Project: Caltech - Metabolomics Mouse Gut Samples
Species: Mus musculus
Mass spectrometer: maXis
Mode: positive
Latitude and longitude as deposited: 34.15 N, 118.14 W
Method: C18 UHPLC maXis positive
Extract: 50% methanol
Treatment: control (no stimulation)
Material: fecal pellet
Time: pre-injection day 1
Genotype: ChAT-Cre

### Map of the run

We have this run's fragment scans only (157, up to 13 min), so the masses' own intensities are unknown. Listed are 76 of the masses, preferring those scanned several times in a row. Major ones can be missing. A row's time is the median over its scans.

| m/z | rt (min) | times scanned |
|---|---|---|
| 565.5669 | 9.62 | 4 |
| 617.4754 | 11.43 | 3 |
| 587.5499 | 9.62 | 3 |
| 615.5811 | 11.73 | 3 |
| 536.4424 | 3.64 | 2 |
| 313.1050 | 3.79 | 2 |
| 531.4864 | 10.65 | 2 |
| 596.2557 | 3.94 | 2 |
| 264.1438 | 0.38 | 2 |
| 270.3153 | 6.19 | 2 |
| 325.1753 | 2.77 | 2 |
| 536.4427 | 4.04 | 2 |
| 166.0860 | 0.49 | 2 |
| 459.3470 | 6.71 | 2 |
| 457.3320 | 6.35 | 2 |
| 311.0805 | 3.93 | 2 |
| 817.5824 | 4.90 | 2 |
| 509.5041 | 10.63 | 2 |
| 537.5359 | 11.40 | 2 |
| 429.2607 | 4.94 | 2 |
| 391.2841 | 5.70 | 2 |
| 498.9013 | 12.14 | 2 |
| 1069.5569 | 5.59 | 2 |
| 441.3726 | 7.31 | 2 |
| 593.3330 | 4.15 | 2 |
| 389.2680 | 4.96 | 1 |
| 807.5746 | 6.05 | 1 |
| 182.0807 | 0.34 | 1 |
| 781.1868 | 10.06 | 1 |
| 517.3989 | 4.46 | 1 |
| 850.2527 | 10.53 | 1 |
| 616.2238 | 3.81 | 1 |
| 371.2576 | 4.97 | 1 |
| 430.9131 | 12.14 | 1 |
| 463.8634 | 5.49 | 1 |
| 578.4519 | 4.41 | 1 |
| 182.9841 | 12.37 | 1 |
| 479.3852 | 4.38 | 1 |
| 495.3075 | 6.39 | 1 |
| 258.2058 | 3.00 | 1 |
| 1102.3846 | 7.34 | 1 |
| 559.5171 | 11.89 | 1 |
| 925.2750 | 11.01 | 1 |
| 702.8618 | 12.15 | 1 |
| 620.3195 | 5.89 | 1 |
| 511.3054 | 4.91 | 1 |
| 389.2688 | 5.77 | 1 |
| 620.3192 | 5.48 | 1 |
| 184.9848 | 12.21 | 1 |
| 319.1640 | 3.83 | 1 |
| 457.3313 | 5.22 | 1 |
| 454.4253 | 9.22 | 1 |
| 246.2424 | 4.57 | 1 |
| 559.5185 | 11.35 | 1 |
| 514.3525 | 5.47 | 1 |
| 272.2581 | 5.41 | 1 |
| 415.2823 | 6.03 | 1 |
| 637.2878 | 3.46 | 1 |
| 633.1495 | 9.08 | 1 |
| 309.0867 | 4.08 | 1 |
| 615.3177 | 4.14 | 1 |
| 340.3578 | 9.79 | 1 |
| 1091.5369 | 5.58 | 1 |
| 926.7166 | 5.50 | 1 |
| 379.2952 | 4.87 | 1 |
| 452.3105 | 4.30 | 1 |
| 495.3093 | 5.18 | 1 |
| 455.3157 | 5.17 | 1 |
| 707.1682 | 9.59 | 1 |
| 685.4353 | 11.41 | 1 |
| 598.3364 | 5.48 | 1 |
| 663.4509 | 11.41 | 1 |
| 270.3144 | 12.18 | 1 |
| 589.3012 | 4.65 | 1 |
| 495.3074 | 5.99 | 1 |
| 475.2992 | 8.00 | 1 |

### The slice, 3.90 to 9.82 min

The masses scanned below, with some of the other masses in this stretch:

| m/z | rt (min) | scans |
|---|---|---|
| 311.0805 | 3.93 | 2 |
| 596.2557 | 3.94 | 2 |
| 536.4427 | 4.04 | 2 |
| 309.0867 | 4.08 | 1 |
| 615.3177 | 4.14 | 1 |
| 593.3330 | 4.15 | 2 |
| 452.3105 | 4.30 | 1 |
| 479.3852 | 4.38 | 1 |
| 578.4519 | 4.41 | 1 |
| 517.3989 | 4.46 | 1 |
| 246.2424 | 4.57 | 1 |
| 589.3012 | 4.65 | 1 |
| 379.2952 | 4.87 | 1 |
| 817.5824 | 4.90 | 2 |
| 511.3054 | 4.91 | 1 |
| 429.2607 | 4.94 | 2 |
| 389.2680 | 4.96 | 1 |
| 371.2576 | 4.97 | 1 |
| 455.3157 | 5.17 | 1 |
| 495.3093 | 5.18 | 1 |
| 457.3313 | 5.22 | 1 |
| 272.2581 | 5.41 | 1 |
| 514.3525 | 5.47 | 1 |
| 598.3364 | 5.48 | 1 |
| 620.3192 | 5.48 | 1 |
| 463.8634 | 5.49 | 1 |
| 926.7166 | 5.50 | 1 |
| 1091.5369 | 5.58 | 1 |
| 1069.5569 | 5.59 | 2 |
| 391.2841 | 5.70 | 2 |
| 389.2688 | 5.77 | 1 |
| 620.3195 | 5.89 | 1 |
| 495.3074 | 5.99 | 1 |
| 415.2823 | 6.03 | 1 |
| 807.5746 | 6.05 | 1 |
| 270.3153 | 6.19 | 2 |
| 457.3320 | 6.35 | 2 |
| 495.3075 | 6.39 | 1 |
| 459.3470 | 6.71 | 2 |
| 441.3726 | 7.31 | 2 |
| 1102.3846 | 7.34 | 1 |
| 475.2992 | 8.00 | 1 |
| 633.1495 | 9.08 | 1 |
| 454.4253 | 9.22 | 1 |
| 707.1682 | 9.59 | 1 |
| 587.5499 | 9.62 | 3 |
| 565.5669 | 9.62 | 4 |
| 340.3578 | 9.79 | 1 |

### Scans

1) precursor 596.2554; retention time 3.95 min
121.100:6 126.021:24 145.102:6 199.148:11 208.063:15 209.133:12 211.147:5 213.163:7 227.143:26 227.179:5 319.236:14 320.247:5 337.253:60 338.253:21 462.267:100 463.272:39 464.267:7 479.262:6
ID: Ion formula C26H46NO10S2+; adduct and structure open. Estimated probability 0.97.
Peaks:
- 121.100 C9H13+
- 126.021 C2H8NO3S+
- 145.102 C11H13+
- 199.148 C15H19+
- 208.063 C7H14NO4S+
- 209.133 C16H17+
- 211.147 C16H19+
- 213.163 C16H21+
- 227.143 C16H19O+
- 227.179 C17H23+
- 337.253 C24H33O+
- 338.253 C16H36NO6+
- 464.267 C22H42NO7S+
- 479.262 C26H39O8+

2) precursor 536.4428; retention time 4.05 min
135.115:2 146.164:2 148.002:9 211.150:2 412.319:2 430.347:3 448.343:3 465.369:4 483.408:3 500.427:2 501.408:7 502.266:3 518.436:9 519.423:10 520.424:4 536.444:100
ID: Ion C31H58N3O4+, likely [M+H]+ of C31H57N3O4; structure open.

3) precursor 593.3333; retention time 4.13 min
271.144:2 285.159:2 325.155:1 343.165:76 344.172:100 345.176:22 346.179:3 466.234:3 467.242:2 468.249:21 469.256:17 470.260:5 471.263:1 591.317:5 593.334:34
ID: Ion C33H45N4O6+, likely [M+H]+ of C33H44N4O6; structure open. Estimated probability 0.88. Likely class: Tetrapyrroles and derivatives.
Candidates for C33H44N4O6 [M+H]+, with the chance of each:
- 0.12 CCC1=C(C)C(=O)NC1CC1=NC(=Cc2[nH]c(CC3NC(=O)C(CC)C3C)c(C)c2CCC(=O)O)C(CCC(=O)O)=C1C (in silico)
- 0.04 CCC=C(C)C(Cc1[nH]c(C=C2N=C(CC3NC(=O)C(C)=C3CC)C(C)=C2CCC(=O)O)c(CCC(=O)O)c1C)NC=O
- 0.84 other
Peaks:
- 343.165 C19H23N2O4+
- 344.172 C19H24N2O4+•
- 468.249 C26H34N3O5+
- 469.256 C26H35N3O5+•
- 593.334 precursor

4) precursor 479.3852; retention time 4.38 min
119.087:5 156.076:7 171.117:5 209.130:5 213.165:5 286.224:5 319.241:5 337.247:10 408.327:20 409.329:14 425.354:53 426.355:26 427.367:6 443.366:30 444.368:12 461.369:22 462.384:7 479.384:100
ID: [M+H]+ of C28H50N2O4; probably Putrescine-CA, CC(CCC(=O)NCCCCN)C1CCC2C3C(O)CC4CC(O)CCC4(C)C3CC(O)C12C or a near isomer.

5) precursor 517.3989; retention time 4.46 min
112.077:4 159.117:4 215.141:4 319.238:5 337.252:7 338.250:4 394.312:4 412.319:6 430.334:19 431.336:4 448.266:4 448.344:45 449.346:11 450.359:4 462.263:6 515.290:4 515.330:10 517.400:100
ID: Fragments with one fitting formula: 159.117 C12H15+. Formula: undetermined. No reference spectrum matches.

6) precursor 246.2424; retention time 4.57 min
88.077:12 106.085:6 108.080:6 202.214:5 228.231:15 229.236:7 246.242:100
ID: Ion formula C14H32NO2+; adduct and structure open. This scan alone may not settle the call.

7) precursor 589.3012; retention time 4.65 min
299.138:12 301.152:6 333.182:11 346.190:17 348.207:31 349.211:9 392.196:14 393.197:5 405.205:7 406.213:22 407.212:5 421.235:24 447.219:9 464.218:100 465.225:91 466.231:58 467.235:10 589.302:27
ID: Ion C33H41N4O6+, likely [M+H]+ of C33H40N4O6; structure open. Estimated probability 0.87.
Candidates for C33H40N4O6 [M+H]+, with the chance of each:
- 0.13 CC=C1C(=CC2=NC(=Cc3[nH]c(CC4NC(=O)C(CC)=C4C)c(C)c3CCC(=O)O)C(CCC(=O)O)=C2C)NC(=O)C1C (in silico)
- 0.87 other
Peaks:
- 299.138 C17H19N2O3+
- 333.182 C18H25N2O4+
- 346.190 C22H24N3O+
- 348.207 C22H26N3O+
- 392.196 C23H26N3O3+
- 405.205 C26H29O4+
- 406.213 C24H28N3O3+
- 407.212 C28H27N2O+
- 464.218 C26H30N3O5+
- 589.302 precursor

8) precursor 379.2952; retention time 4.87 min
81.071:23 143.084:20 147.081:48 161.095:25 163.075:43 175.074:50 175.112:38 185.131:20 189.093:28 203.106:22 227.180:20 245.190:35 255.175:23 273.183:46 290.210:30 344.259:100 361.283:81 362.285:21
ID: Ion formula probably C22H39N2O3+.

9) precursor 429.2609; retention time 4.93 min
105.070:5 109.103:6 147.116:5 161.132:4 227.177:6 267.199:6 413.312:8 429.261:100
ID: Ion formula probably C24H38NaO5+.

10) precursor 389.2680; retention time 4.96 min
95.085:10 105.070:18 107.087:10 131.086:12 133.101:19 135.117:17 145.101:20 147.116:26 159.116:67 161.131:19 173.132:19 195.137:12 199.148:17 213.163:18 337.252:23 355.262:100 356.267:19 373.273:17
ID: Ion formula C24H37O4+; adduct and structure open. Estimated probability 0.99.
Peaks:
- 95.085 C7H11+
- 105.070 C8H9+
- 131.086 C10H11+
- 133.101 C10H13+
- 135.117 C10H15+
- 145.101 C11H13+
- 147.116 C11H15+
- 159.116 C12H15+
- 161.131 C12H17+
- 173.132 C13H17+
- 195.137 C12H19O2+
- 199.148 C15H19+
- 213.163 C16H21+

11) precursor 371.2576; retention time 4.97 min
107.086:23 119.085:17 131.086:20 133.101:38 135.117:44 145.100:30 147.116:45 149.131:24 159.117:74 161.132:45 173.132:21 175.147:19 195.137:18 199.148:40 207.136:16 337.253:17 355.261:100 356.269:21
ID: Ion formula C24H35O3+; adduct and structure open. Estimated probability 0.96. Likely class: Steroids and steroid derivatives.
Candidates for C24H38O5 [M+H-2H2O]+, with the chance of each:
- 0.10 CC(CCC(=O)O)C1CCC2C3C(O)C(=O)C4CC(O)CCC4(C)C3CCC12C
- 0.90 other
Peaks:
- 107.086 C8H11+
- 119.085 C9H11+
- 131.086 C10H11+
- 133.101 C10H13+
- 135.117 C10H15+
- 145.100 C11H13+
- 147.116 C11H15+
- 159.117 C12H15+
- 161.132 C12H17+
- 173.132 C13H17+
- 195.137 C12H19O2+
- 199.148 C15H19+

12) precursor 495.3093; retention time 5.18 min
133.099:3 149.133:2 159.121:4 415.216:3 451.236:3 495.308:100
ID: Ion formula probably C29H44NaO5+. This ion alone may not settle the call.

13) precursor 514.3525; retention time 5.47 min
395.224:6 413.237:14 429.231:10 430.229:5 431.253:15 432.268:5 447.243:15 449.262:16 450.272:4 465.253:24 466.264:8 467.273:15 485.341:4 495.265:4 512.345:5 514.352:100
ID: Ion formula probably C31H48NO5+. This ion alone may not settle the call. Much of the strong signal is not assigned to this ion.

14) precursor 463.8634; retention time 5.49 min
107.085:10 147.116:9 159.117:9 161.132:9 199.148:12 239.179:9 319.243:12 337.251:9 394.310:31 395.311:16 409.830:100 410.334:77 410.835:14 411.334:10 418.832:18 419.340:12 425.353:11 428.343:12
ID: Precursor loses 3 H2O to 409.830. Fragments with one fitting formula: 161.132 C12H17+, 159.117 C12H15+, 147.116 C11H15+, 107.085 C8H11+. Formula: undetermined. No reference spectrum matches.

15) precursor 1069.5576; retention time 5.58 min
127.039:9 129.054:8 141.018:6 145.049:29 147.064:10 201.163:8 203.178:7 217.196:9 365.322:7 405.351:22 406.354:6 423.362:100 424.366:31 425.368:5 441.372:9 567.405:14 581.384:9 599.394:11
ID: [M+H]+ of C54H84O21; probably Soyasaponin bg, CC1=C(O)C(=O)CC(OC2CC(C)(C)CC3C4=CCC5C6(C)CCC(OC7OC(C(=O)O)C(O)C(O)C7OC7OC(CO)C(O)C(O)C7OC7OC(C)C(O)C(O)C7O)C(C)(CO)C6CCC5(C)C4(C)CCC23C)O1 or a near isomer. Estimated probability 0.72.
Peaks:
- 127.039 C6H7O3+
- 129.054 C6H9O3+
- 141.018 C6H5O4+
- 145.049 C6H9O4+
- 147.064 C6H11O4+
- 201.163 C15H21+
- 217.196 C16H25+
- 365.322 C27H41+
- 405.351 C30H45+
- 423.362 C30H47O+
- 441.372 C30H49O2+
- 599.394 C36H55O7+

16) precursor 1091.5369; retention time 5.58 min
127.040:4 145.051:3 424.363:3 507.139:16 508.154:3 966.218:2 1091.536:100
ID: Appears at about the same time as scan 15, and together they fit one molecule, C54H84O21, as [M+H]+ there and [M+Na]+ here. Tentatively Soyasaponin bg, CC1=C(O)C(=O)CC(OC2CC(C)(C)CC3C4=CCC5C6(C)CCC(OC7OC(C(=O)O)C(O)C(O)C7OC7OC(CO)C(O)C(O)C7OC7OC(C)C(O)C(O)C7O)C(C)(CO)C6CCC5(C)C4(C)CCC23C)O1 or a related isomer (C54H84O21, [M+Na]+). Estimated probability 0.67.
Peaks:
- 127.040 C6H7O3+
- 508.154 C22H29NaO12+•
- 1091.536 precursor

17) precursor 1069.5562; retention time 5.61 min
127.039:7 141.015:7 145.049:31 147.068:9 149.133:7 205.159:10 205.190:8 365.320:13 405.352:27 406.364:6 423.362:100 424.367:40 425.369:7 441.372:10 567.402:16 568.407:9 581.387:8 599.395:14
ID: Tentatively Soyasaponin bg, CC1=C(O)C(=O)CC(OC2CC(C)(C)CC3C4=CCC5C6(C)CCC(OC7OC(C(=O)O)C(O)C(O)C7OC7OC(CO)C(O)C(O)C7OC7OC(C)C(O)C(O)C7O)C(C)(CO)C6CCC5(C)C4(C)CCC23C)O1 or a related isomer (C54H84O21, [M+H]+). Estimated probability 0.70.
Peaks:
- 127.039 C6H7O3+
- 145.049 C6H9O4+
- 149.133 C11H17+
- 205.159 C14H21O+
- 365.320 C27H41+
- 405.352 C30H45+
- 423.362 C30H47O+
- 441.372 C30H49O2+
- 599.395 C36H55O7+

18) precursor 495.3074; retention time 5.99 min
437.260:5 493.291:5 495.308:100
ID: Ion formula probably C29H44NaO5+. This scan alone may not settle the call.

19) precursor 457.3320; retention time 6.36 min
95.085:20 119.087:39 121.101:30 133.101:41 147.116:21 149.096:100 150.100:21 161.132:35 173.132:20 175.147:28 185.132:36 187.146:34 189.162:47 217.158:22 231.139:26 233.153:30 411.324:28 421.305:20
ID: Ion C29H45O4+, likely [M+H]+ of C29H44O4; structure open. Estimated probability 0.84.
Candidates for C29H44O4 [M+H]+, with the chance of each:
- 0.11 30-Norhederagenin, C=C1CCC2(C(=O)O)CCC3(C)C(=CCC4C5(C)CCC(O)C(C)(CO)C5CCC43C)C2C1
- 0.04 CC(C)=CCCC1=C2C(CC3(C)C2CC(O)C2C4(C)CCC(O)C(C)C4CCC23C)OC1=O
- 0.85 other
Peaks:
- 95.085 C7H11+
- 121.101 C9H13+
- 133.101 C10H13+
- 147.116 C11H15+
- 149.096 C10H13O+
- 161.132 C12H17+
- 173.132 C13H17+
- 175.147 C13H19+
- 185.132 C14H17+
- 217.158 C15H21O+
- 233.153 C15H21O2+
- 411.324 C28H43O2+

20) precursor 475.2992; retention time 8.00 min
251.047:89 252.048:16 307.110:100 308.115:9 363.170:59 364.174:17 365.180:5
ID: Ion C28H44O4P+, likely [M+H]+ of C28H43O4P; structure open. Estimated probability 0.90. Likely class: Organic phosphoric acids and derivatives.
Peaks:
- 251.047 C12H12O4P+
- 307.110 C16H20O4P+
- 363.170 C20H28O4P+

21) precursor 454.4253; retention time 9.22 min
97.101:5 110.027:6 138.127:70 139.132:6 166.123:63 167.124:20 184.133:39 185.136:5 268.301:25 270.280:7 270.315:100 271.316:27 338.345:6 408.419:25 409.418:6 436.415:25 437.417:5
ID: Tentatively 10-(octadecylamino)-10-oxodecanoic acid, CCCCCCCCCCCCCCCCCCNC(=O)CCCCCCCCC(=O)O or a related isomer (C28H55NO3, [M+H]+). Estimated probability 0.68.
Peaks:
- 97.101 C7H13+
- 138.127 C9H16N+
- 166.123 C10H16NO+
- 184.133 C10H18NO2+
- 268.301 C18H38N+
- 270.280 C17H36NO+
- 270.315 C18H40N+
- 408.419 C27H54NO+
- 436.415 C28H54NO2+

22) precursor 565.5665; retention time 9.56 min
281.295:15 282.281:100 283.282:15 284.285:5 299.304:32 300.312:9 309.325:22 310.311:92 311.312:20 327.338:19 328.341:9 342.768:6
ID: Ion formula probably C36H73N2O2+. The call may need more than this one scan.

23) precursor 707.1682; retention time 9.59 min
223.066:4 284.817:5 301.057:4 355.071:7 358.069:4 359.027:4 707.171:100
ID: Reads as siloxane background ion. This scan alone may not settle the call. Estimated probability 0.93.

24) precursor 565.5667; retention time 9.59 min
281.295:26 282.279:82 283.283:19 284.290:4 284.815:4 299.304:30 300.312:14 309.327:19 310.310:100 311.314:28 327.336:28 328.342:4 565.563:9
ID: [M+H]+ of C36H72N2O2; probably N-[2-(hexadecanoylamino)ethyl]octadecanamide, CCCCCCCCCCCCCCCCCC(=O)NCCNC(=O)CCCCCCCCCCCCCCC or a near isomer. Estimated probability 0.73. Likely class: Fatty Acyls.
Peaks:
- 281.295 C18H37N2+
- 282.279 C18H36NO+
- 299.304 C18H39N2O+
- 309.327 C20H41N2+
- 310.310 C20H40NO+
- 327.336 C20H43N2O+
- 565.563 precursor

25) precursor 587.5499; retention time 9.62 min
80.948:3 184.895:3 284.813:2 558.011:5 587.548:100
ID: Elutes with scan 24, and together they fit one molecule, C36H72N2O2, as [M+H]+ there and [M+Na]+ here. The ion is then C36H72N2NaO2+.

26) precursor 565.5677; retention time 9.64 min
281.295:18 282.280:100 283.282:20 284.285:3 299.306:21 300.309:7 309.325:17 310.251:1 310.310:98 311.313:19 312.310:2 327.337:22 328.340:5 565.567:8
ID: [M+H]+ of C36H72N2O2; probably N-[2-(hexadecanoylamino)ethyl]octadecanamide, CCCCCCCCCCCCCCCCCC(=O)NCCNC(=O)CCCCCCCCCCCCCCC or a near isomer. Estimated probability 0.73.
Peaks:
- 281.295 C18H37N2+
- 282.280 C18H36NO+
- 299.306 C18H39N2O+
- 309.325 C20H41N2+
- 310.310 C20H40NO+
- 327.337 C20H43N2O+
- 565.567 precursor

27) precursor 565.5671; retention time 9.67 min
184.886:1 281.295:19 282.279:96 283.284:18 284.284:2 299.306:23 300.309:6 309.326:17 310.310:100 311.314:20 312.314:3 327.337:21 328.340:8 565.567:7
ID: [M+H]+ of C36H72N2O2; probably N-[2-(hexadecanoylamino)ethyl]octadecanamide, CCCCCCCCCCCCCCCCCC(=O)NCCNC(=O)CCCCCCCCCCCCCCC or a near isomer. Estimated probability 0.73.
Peaks:
- 281.295 C18H37N2+
- 282.279 C18H36NO+
- 299.306 C18H39N2O+
- 309.326 C20H41N2+
- 310.310 C20H40NO+
- 327.337 C20H43N2O+
- 565.567 precursor

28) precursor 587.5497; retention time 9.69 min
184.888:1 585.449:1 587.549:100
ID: Appears at about the same time as scan 24, and the two masses fit one molecule, C36H72N2O2, as [M+H]+ there and [M+Na]+ here. So this ion is probably C36H72N2NaO2+.

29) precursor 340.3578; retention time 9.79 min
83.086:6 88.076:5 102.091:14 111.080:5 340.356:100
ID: Ion formula probably C22H46NO+. This scan alone may not settle the call. Estimated probability 0.79.
Candidates for C22H45NO [M+H]+, with the chance of each:
- 0.24 Docosanamide, CCCCCCCCCCCCCCCCCCCCCC(N)=O
- 0.11 4-octadecylmorpholine, CCCCCCCCCCCCCCCCCCN1CCOCC1
- 0.04 4-(16-methylheptadecyl)morpholine, CC(C)CCCCCCCCCCCCCCCN1CCOCC1
- 0.61 other
Peaks:
- 83.086 C6H11+
- 88.076 C4H10NO+
- 102.091 C5H12NO+
- 111.080 C7H11O+
- 340.356 precursor

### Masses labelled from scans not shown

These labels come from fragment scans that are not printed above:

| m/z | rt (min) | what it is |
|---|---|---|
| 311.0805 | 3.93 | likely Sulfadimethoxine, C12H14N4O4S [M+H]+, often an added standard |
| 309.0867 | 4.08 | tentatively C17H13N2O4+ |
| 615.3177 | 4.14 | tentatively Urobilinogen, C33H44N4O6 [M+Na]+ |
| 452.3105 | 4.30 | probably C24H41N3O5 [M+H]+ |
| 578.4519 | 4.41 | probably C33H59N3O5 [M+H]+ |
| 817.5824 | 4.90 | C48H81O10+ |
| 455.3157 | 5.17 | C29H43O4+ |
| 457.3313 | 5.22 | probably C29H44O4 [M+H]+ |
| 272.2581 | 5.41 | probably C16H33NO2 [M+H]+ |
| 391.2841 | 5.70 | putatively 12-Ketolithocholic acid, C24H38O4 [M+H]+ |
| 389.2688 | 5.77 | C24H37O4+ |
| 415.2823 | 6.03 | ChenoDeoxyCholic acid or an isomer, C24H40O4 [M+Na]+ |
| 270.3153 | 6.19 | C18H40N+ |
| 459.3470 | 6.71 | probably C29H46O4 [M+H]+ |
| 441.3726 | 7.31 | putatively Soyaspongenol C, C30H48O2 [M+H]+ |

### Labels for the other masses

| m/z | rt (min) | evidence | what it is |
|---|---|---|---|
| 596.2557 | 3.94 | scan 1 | C26H46NO10S2+ |
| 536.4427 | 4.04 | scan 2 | probably C31H57N3O4 [M+H]+ |
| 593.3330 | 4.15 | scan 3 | probably C33H44N4O6 [M+H]+ |
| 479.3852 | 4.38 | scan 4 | likely Putrescine-CA or an isomer, C28H50N2O4 [M+H]+ |
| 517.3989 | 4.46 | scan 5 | no label |
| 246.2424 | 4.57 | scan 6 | probably C14H32NO2+ |
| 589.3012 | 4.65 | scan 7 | probably C33H40N4O6 [M+H]+ |
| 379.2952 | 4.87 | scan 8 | tentatively C22H39N2O3+ |
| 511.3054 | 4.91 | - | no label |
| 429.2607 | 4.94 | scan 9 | tentatively C24H38NaO5+ |
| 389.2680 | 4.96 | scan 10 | C24H37O4+ |
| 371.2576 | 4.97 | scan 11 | C24H35O3+ |
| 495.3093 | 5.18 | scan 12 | tentatively C29H44NaO5+ |
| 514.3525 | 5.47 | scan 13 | tentatively C31H48NO5+ (the spectrum may be mixed) |
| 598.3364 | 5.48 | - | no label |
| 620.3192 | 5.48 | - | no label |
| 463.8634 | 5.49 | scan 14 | no label |
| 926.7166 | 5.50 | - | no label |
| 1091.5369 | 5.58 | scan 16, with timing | probably [M+Na]+ of the molecule that gives 1069.5569 (likely Soyasaponin bg or an isomer) |
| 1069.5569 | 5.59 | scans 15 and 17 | likely Soyasaponin bg or an isomer, C54H84O21 [M+H]+ |
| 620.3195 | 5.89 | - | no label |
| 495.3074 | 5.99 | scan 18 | tentatively C29H44NaO5+ |
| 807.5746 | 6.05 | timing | probably [2M+Na]+ of the molecule that gives 415.2823 (ChenoDeoxyCholic acid or an isomer) |
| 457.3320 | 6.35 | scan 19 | probably C29H44O4 [M+H]+ |
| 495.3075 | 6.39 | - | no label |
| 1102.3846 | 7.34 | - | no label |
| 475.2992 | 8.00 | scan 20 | probably C28H43O4P [M+H]+ |
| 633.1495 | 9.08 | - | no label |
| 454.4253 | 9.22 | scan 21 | tentatively 10-(octadecylamino)-10-oxodecanoic acid or an isomer, C28H55NO3 [M+H]+, usually a lab contaminant |
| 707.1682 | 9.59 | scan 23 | probably a siloxane background ion |
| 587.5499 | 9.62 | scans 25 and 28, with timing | probably [M+Na]+ of the molecule that gives 565.5669 (likely N-[2-(hexadecanoylamino)ethyl]octadecanamide or an isomer), usually a lab contaminant |
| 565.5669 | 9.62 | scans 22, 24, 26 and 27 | likely N-[2-(hexadecanoylamino)ethyl]octadecanamide or an isomer, C36H72N2O2 [M+H]+, usually a lab contaminant |
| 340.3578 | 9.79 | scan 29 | tentatively C22H46NO+ |

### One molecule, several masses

- At 5.59 min, 2 masses probably come from one molecule, likely Soyasaponin bg or an isomer (C54H84O21): 1069.5569 [M+H]+ and 1091.5369 [M+Na]+.
- At 6.03 min, 2 masses probably come from one molecule, ChenoDeoxyCholic acid or an isomer (C24H40O4): 415.2823 [M+Na]+ and 807.5746 [2M+Na]+.
- At 9.62 min, 2 masses probably come from one molecule, likely N-[2-(hexadecanoylamino)ethyl]octadecanamide or an isomer (C36H72N2O2), usually a lab contaminant: 565.5669 [M+H]+ and 587.5499 [M+Na]+.